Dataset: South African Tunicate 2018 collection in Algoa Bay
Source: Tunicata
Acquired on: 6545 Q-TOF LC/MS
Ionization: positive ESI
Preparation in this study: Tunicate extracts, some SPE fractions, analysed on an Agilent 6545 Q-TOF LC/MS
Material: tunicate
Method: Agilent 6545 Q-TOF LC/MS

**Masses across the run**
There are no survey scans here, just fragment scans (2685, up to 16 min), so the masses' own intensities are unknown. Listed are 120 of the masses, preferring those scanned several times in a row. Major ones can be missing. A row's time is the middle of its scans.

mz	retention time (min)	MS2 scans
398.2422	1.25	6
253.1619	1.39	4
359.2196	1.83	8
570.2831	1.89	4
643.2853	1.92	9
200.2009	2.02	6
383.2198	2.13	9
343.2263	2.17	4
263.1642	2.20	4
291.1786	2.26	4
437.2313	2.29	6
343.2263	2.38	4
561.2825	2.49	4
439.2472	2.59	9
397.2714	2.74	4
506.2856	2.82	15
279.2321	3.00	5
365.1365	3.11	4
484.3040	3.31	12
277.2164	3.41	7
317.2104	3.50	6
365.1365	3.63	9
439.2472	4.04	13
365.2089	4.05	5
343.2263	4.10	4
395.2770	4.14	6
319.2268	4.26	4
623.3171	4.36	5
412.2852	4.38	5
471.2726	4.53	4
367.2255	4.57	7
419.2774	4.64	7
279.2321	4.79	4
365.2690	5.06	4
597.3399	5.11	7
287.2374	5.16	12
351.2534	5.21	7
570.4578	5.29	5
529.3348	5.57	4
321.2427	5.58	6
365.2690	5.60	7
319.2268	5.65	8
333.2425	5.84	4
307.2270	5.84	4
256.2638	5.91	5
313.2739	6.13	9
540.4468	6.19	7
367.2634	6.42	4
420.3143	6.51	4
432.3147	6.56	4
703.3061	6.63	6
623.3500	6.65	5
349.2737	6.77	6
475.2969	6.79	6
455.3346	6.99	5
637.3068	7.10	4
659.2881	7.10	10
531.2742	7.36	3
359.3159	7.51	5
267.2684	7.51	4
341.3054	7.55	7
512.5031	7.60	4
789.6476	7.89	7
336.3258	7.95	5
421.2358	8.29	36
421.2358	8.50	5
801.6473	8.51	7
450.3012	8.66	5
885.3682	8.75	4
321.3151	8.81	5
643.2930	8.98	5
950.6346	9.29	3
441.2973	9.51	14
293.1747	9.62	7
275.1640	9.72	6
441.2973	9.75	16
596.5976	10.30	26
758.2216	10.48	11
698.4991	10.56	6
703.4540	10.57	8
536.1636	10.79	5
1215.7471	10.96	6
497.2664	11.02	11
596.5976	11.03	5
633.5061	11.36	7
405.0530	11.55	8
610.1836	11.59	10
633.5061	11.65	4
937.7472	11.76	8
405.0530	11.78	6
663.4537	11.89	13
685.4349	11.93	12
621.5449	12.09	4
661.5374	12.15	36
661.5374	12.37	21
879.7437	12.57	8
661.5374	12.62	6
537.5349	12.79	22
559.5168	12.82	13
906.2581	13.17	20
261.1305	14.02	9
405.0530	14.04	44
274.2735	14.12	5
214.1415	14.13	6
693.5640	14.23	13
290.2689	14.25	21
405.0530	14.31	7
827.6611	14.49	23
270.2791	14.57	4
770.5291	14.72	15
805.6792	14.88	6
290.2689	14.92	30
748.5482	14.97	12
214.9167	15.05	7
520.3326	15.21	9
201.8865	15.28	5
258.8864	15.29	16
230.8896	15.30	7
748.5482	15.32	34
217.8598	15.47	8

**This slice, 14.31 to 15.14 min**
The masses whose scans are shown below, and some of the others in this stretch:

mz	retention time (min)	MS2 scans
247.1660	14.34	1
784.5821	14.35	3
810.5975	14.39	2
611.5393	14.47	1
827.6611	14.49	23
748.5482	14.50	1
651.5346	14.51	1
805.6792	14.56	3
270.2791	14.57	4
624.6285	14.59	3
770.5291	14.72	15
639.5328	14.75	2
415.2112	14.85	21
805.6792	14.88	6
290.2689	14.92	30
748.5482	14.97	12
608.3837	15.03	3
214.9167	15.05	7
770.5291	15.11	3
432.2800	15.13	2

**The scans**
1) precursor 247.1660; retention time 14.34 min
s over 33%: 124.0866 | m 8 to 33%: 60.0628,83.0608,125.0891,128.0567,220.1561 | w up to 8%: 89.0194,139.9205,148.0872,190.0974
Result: Ion formula probably C12H19N6+. A better scan would help confirm this.
Annotated peaks:
- 83.0608: C4H7N2+
- 124.0866: C6H10N3+
- 148.0872: C8H10N3+ loss of C4H9N3
- 220.1561: C11H18N5+ loss of HCN

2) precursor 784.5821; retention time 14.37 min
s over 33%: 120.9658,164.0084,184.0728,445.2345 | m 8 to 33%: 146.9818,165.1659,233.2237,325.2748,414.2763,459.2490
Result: Ion formula probably C44H83NO8P+.
Annotated peaks:
- 184.0728: C5H15NO4P+
- 325.2748: C20H37O3+
- 414.2763: C22H41NO4P+
- 445.2345: C22H38O7P+
- 459.2490: C23H40O7P+

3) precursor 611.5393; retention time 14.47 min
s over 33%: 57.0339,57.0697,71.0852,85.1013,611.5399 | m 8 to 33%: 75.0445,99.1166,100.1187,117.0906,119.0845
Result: Ion formula probably C41H71O3+.
Annotated peaks:
- 57.0339: C3H5O+
- 57.0697: C4H9+
- 71.0852: C5H11+
- 75.0445: C3H7O2+
- 85.1013: C6H13+
- 99.1166: C7H15+
- 117.0906: C6H13O2+
- 119.0845: C9H11+
- 611.5399: precursor

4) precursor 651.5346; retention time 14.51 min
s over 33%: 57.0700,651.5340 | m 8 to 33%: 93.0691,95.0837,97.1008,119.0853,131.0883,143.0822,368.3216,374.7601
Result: Ion formula probably C43H71O4+.

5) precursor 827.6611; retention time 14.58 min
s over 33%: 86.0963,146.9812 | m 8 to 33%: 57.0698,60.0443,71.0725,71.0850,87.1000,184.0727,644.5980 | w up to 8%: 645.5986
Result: A weak lead: SM 40:0;O3, C45H93N2O7P, [M+Na]+. A better scan would help confirm this.
Annotated peaks:
- 57.0698: C4H9+
- 60.0443: C2H6NO+
- 71.0850: C5H11+
- 86.0963: C5H12N+
- 146.9812: C2H5NaO4P+

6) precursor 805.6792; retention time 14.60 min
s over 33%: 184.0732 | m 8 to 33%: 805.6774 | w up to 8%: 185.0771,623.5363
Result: Elutes with scan 5, and together they fit one molecule, C45H93N2O7P, as [M+Na]+ there and [M+H]+ here. So this ion is probably C45H94N2O7P+.
Annotated peaks:
- 184.0732: C5H15NO4P+
- 623.5363: C35H76O6P+
- 805.6774: precursor

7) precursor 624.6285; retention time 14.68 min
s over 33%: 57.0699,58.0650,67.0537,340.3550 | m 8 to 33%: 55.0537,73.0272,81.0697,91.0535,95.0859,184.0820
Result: Ion formula probably C40H82NO3+. A better scan would help confirm this.
Annotated peaks:
- 55.0537: C4H7+
- 57.0699: C4H9+
- 58.0650: C3H8N+
- 67.0537: C5H7+
- 81.0697: C6H9+
- 91.0535: C7H7+
- 95.0859: C7H11+

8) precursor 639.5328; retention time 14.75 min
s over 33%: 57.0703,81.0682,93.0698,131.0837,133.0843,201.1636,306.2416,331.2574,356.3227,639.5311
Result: Ion formula probably C40H72NaO4+.

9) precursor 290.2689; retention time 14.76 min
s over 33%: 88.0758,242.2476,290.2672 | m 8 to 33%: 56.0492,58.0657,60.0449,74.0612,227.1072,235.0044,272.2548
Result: Composition C16H36NO3+; not identified further.
Annotated peaks:
- 56.0492: C3H6N+
- 58.0657: C3H8N+
- 60.0449: C2H6NO+
- 88.0758: C4H10NO+
- 242.2476: C15H32NO+ loss of CH4O2
- 290.2672: precursor

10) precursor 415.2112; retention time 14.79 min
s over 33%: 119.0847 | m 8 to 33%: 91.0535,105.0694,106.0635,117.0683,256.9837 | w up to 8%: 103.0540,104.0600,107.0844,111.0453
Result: Composition C24H31O6+; not identified further.
Annotated peaks:
- 91.0535: C7H7+
- 103.0540: C8H7+
- 105.0694: C8H9+
- 119.0847: C9H11+

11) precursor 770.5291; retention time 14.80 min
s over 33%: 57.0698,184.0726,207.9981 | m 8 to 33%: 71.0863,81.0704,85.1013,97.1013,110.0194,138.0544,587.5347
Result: Ion formula probably C40H78NNaO9P+. This ion alone may not settle the call.
Annotated peaks:
- 57.0698: C4H9+
- 71.0863: C5H11+
- 81.0704: C6H9+
- 85.1013: C6H13+
- 97.1013: C7H13+
- 138.0544: C7H8NO2+
- 207.9981: C3H8NNaO6P+
- 587.5347: C37H72NaO3+

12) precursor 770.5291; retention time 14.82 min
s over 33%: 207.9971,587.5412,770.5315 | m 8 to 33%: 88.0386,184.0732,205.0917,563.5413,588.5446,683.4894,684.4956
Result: Likely the lipid PS O-34:1 (C40H78NO9P, [M+Na]+). This ion alone may not settle the call.
Annotated peaks:
- 88.0386: C3H6NO2+
- 207.9971: C3H8NNaO6P+
- 563.5413: C37H71O3+
- 587.5412: C39H71O3+
- 770.5315: precursor

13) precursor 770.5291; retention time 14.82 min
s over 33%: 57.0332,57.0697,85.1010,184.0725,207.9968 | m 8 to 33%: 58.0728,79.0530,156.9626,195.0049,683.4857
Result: Ion formula probably C40H78NNaO9P+. This ion alone may not settle the call.
Annotated peaks:
- 57.0332: C3H5O+
- 57.0697: C4H9+
- 85.1010: C6H13+

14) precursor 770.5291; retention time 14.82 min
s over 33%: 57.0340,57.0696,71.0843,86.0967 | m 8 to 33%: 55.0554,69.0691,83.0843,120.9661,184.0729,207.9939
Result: Likely the lipid PS O-34:1 (C40H78NO9P, [M+Na]+). This ion alone may not settle the call.
Annotated peaks:
- 57.0340: C3H5O+
- 57.0696: C4H9+
- 69.0691: C5H9+
- 86.0967: C5H12N+

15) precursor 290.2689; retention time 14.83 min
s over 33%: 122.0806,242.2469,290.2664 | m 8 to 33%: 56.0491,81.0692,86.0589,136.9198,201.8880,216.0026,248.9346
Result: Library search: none. Formula candidates: C16H36NO3+ 0.63. If C16H36NO3+: peaks explained: 242.2469 C15H32NO+, 122.0806 C4H12NO3+, 81.0692 C6H9+, 56.0491 C3H6N+.

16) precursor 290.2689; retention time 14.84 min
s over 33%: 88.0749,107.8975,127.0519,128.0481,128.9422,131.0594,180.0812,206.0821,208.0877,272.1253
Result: Composition C16H36NO3+; not identified further. A better scan would help confirm this. Much of the strong signal is not assigned to this ion.

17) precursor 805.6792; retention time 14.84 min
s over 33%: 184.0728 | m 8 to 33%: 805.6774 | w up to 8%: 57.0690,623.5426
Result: Ion formula probably C45H94N2O7P+.
Annotated peaks:
- 57.0690: C4H9+
- 184.0728: C5H15NO4P+
- 805.6774: precursor

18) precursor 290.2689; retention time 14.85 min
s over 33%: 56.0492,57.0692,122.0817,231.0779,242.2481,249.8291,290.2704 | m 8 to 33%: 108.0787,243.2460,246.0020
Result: Ion formula probably C16H36NO3+. Much of the strong signal is not assigned to this ion.

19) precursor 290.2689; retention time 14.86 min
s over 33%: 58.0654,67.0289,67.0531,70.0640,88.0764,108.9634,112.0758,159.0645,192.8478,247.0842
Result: Ion formula probably C16H36NO3+. Much of the strong signal is not assigned to this ion.

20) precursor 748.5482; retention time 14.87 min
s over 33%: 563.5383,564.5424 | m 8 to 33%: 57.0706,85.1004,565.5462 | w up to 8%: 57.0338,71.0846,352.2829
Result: Composition C40H79NO9P+; not identified further. Likely class: Glycerophospholipids.
Annotated peaks:
- 57.0338: C3H5O+
- 57.0706: C4H9+
- 71.0846: C5H11+
- 85.1004: C6H13+
- 352.2829: C21H38NO3+
- 563.5383: C37H71O3+

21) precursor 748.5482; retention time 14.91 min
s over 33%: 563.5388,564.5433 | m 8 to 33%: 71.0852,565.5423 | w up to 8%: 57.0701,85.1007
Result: Composition C40H79NO9P+; not identified further. Likely class: Glycerophospholipids.
Annotated peaks:
- 57.0701: C4H9+
- 71.0852: C5H11+
- 85.1007: C6H13+
- 563.5388: C37H71O3+

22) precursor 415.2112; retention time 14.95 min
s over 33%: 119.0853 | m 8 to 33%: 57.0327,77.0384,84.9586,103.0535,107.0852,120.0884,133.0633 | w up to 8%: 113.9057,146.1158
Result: Composition C24H31O6+; not identified further.
Annotated peaks:
- 57.0327: C3H5O+
- 77.0384: C6H5+
- 103.0535: C8H7+
- 107.0852: C8H11+
- 119.0853: C9H11+

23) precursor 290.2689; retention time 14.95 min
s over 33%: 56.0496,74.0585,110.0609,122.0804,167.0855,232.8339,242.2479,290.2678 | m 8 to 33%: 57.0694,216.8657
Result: Composition C16H36NO3+; not identified further.
Possible structures (probability):
- 0.09 hydroxyhexadecanoate, CCCCCCCCCCCCCCC(O)C(=O)O as [M+NH4]+
- 0.03 1-(octan-4-ylamino)-3-(2-propan-2-yloxyethoxy)propan-2-ol, CCCCC(CCC)NCC(O)COCCOC(C)C as [M+H]+
- 0.88 something else
Annotated peaks:
- 56.0496: C3H6N+
- 57.0694: C4H9+
- 122.0804: C4H12NO3+
- 242.2479: C15H32NO+ loss of CH4O2
- 290.2678: precursor

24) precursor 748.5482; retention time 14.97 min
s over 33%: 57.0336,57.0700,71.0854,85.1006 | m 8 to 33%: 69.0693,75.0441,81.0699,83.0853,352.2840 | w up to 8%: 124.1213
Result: A weak lead: PS O-34:1, C40H78NO9P, [M+H]+.
Annotated peaks:
- 57.0336: C3H5O+
- 57.0700: C4H9+
- 69.0693: C5H9+
- 71.0854: C5H11+
- 75.0441: C3H7O2+
- 81.0699: C6H9+
- 83.0853: C6H11+
- 85.1006: C6H13+
- 352.2840: C21H38NO3+

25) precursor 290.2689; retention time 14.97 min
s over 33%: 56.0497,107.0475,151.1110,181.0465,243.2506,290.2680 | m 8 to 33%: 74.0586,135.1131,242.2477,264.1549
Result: Likely formula C16H35NO3 ([M+H]+, ion C16H36NO3+). Much of the strong signal is not assigned to this ion.

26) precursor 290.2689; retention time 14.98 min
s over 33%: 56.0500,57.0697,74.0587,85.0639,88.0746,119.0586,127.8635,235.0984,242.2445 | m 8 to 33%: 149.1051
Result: Composition C16H36NO3+; not identified further. A better scan would help confirm this.

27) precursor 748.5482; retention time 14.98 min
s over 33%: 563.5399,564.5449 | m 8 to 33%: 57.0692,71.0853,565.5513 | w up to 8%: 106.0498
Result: Composition C40H79NO9P+; not identified further. Likely class: Glycerophospholipids.
Annotated peaks:
- 57.0692: C4H9+
- 71.0853: C5H11+
- 106.0498: C3H8NO3+
- 563.5399: C37H71O3+

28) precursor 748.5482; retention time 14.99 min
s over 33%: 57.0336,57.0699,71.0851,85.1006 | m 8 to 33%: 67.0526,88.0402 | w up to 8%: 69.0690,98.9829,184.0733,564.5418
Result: A weak lead: PS O-34:1, C40H78NO9P, [M+H]+.
Annotated peaks:
- 57.0336: C3H5O+
- 57.0699: C4H9+
- 69.0690: C5H9+
- 71.0851: C5H11+
- 85.1006: C6H13+
- 88.0402: C3H6NO2+
- 184.0733: C5H15NO4P+

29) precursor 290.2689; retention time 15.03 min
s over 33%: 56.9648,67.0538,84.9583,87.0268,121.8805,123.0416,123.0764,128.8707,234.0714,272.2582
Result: Ion formula probably C16H36NO3+. Much of the strong signal is not assigned to this ion.

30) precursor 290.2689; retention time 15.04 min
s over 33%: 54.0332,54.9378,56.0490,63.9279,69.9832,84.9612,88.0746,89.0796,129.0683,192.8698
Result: Composition C16H36NO3+; not identified further. A better scan would help confirm this. Much of the strong signal is not assigned to this ion.

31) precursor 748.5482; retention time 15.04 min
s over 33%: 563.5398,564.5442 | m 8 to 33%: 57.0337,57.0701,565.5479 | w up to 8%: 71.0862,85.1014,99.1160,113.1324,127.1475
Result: Composition C40H79NO9P+; not identified further. Likely class: Glycerophospholipids.
Annotated peaks:
- 57.0337: C3H5O+
- 57.0701: C4H9+
- 71.0862: C5H11+
- 85.1014: C6H13+
- 99.1160: C7H15+
- 113.1324: C8H17+
- 127.1475: C9H19+
- 563.5398: C37H71O3+

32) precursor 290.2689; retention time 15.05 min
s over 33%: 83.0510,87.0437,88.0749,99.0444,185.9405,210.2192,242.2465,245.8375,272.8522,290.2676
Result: Ion formula probably C16H36NO3+.

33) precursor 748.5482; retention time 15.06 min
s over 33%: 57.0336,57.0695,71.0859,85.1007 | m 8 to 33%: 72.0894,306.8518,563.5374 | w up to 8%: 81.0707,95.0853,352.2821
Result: Ion formula probably C40H79NO9P+.
Annotated peaks:
- 57.0336: C3H5O+
- 57.0695: C4H9+
- 71.0859: C5H11+
- 81.0707: C6H9+
- 85.1007: C6H13+
- 95.0853: C7H11+
- 563.5374: C37H71O3+

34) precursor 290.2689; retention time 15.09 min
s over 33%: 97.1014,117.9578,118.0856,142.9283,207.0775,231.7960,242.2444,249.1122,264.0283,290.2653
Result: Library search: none. Formula: undetermined. Small ions: 118.0856 C5H12NO2+.

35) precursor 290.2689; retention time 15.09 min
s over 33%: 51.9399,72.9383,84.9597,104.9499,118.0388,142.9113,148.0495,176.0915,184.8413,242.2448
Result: Composition C16H36NO3+; not identified further. A better scan would help confirm this. Much of the strong signal is not assigned to this ion.

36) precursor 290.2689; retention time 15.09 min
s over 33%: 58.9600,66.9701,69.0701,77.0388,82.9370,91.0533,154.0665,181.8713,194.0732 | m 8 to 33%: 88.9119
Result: Ion formula probably C16H36NO3+. A better scan would help confirm this. Much of the strong signal is not assigned to this ion.

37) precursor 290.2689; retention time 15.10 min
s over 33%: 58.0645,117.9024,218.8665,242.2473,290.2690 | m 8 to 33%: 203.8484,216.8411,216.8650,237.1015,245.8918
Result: Likely formula C16H35NO3 ([M+H]+, ion C16H36NO3+). Much of the strong signal is not assigned to this ion.

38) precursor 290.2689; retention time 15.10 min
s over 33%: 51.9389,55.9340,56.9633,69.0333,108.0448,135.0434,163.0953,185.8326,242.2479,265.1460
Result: Ion formula probably C16H36NO3+. A better scan would help confirm this. Much of the strong signal is not assigned to this ion.

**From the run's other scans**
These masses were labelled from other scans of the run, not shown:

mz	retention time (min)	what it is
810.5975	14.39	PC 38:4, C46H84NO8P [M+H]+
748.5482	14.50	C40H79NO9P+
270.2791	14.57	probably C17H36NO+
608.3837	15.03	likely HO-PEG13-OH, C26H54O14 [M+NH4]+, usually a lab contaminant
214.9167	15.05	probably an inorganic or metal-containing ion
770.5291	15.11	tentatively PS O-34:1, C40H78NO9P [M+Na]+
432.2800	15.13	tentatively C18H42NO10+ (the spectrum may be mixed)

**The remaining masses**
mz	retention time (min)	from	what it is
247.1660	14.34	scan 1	tentatively C12H19N6+
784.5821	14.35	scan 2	tentatively C44H83NO8P+
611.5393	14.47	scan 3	tentatively C41H71O3+
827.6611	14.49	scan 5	tentatively SM 40:0;O3, C45H93N2O7P [M+Na]+
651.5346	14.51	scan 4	tentatively C43H71O4+
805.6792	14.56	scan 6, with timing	probably [M+H]+ of the molecule that gives 827.6611 (tentatively SM 40:0;O3)
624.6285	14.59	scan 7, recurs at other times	tentatively C40H82NO3+ (perhaps background, or a peak's tail)
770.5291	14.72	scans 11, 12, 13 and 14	likely PS O-34:1, C40H78NO9P [M+Na]+
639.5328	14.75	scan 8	tentatively C40H72NaO4+
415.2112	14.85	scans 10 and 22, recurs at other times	C24H31O6+ (perhaps background, or a peak's tail)
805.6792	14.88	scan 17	tentatively C45H94N2O7P+
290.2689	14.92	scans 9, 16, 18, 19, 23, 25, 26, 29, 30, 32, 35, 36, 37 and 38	probably C16H35NO3 [M+H]+ (the spectrum may be mixed)
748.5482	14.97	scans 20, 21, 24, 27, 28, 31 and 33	tentatively PS O-34:1, C40H78NO9P [M+H]+

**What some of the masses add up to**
- At 14.49 min, 2 masses probably come from one molecule, tentatively SM 40:0;O3 (C45H93N2O7P): 827.6611 [M+Na]+ and 805.6792 [M+H]+.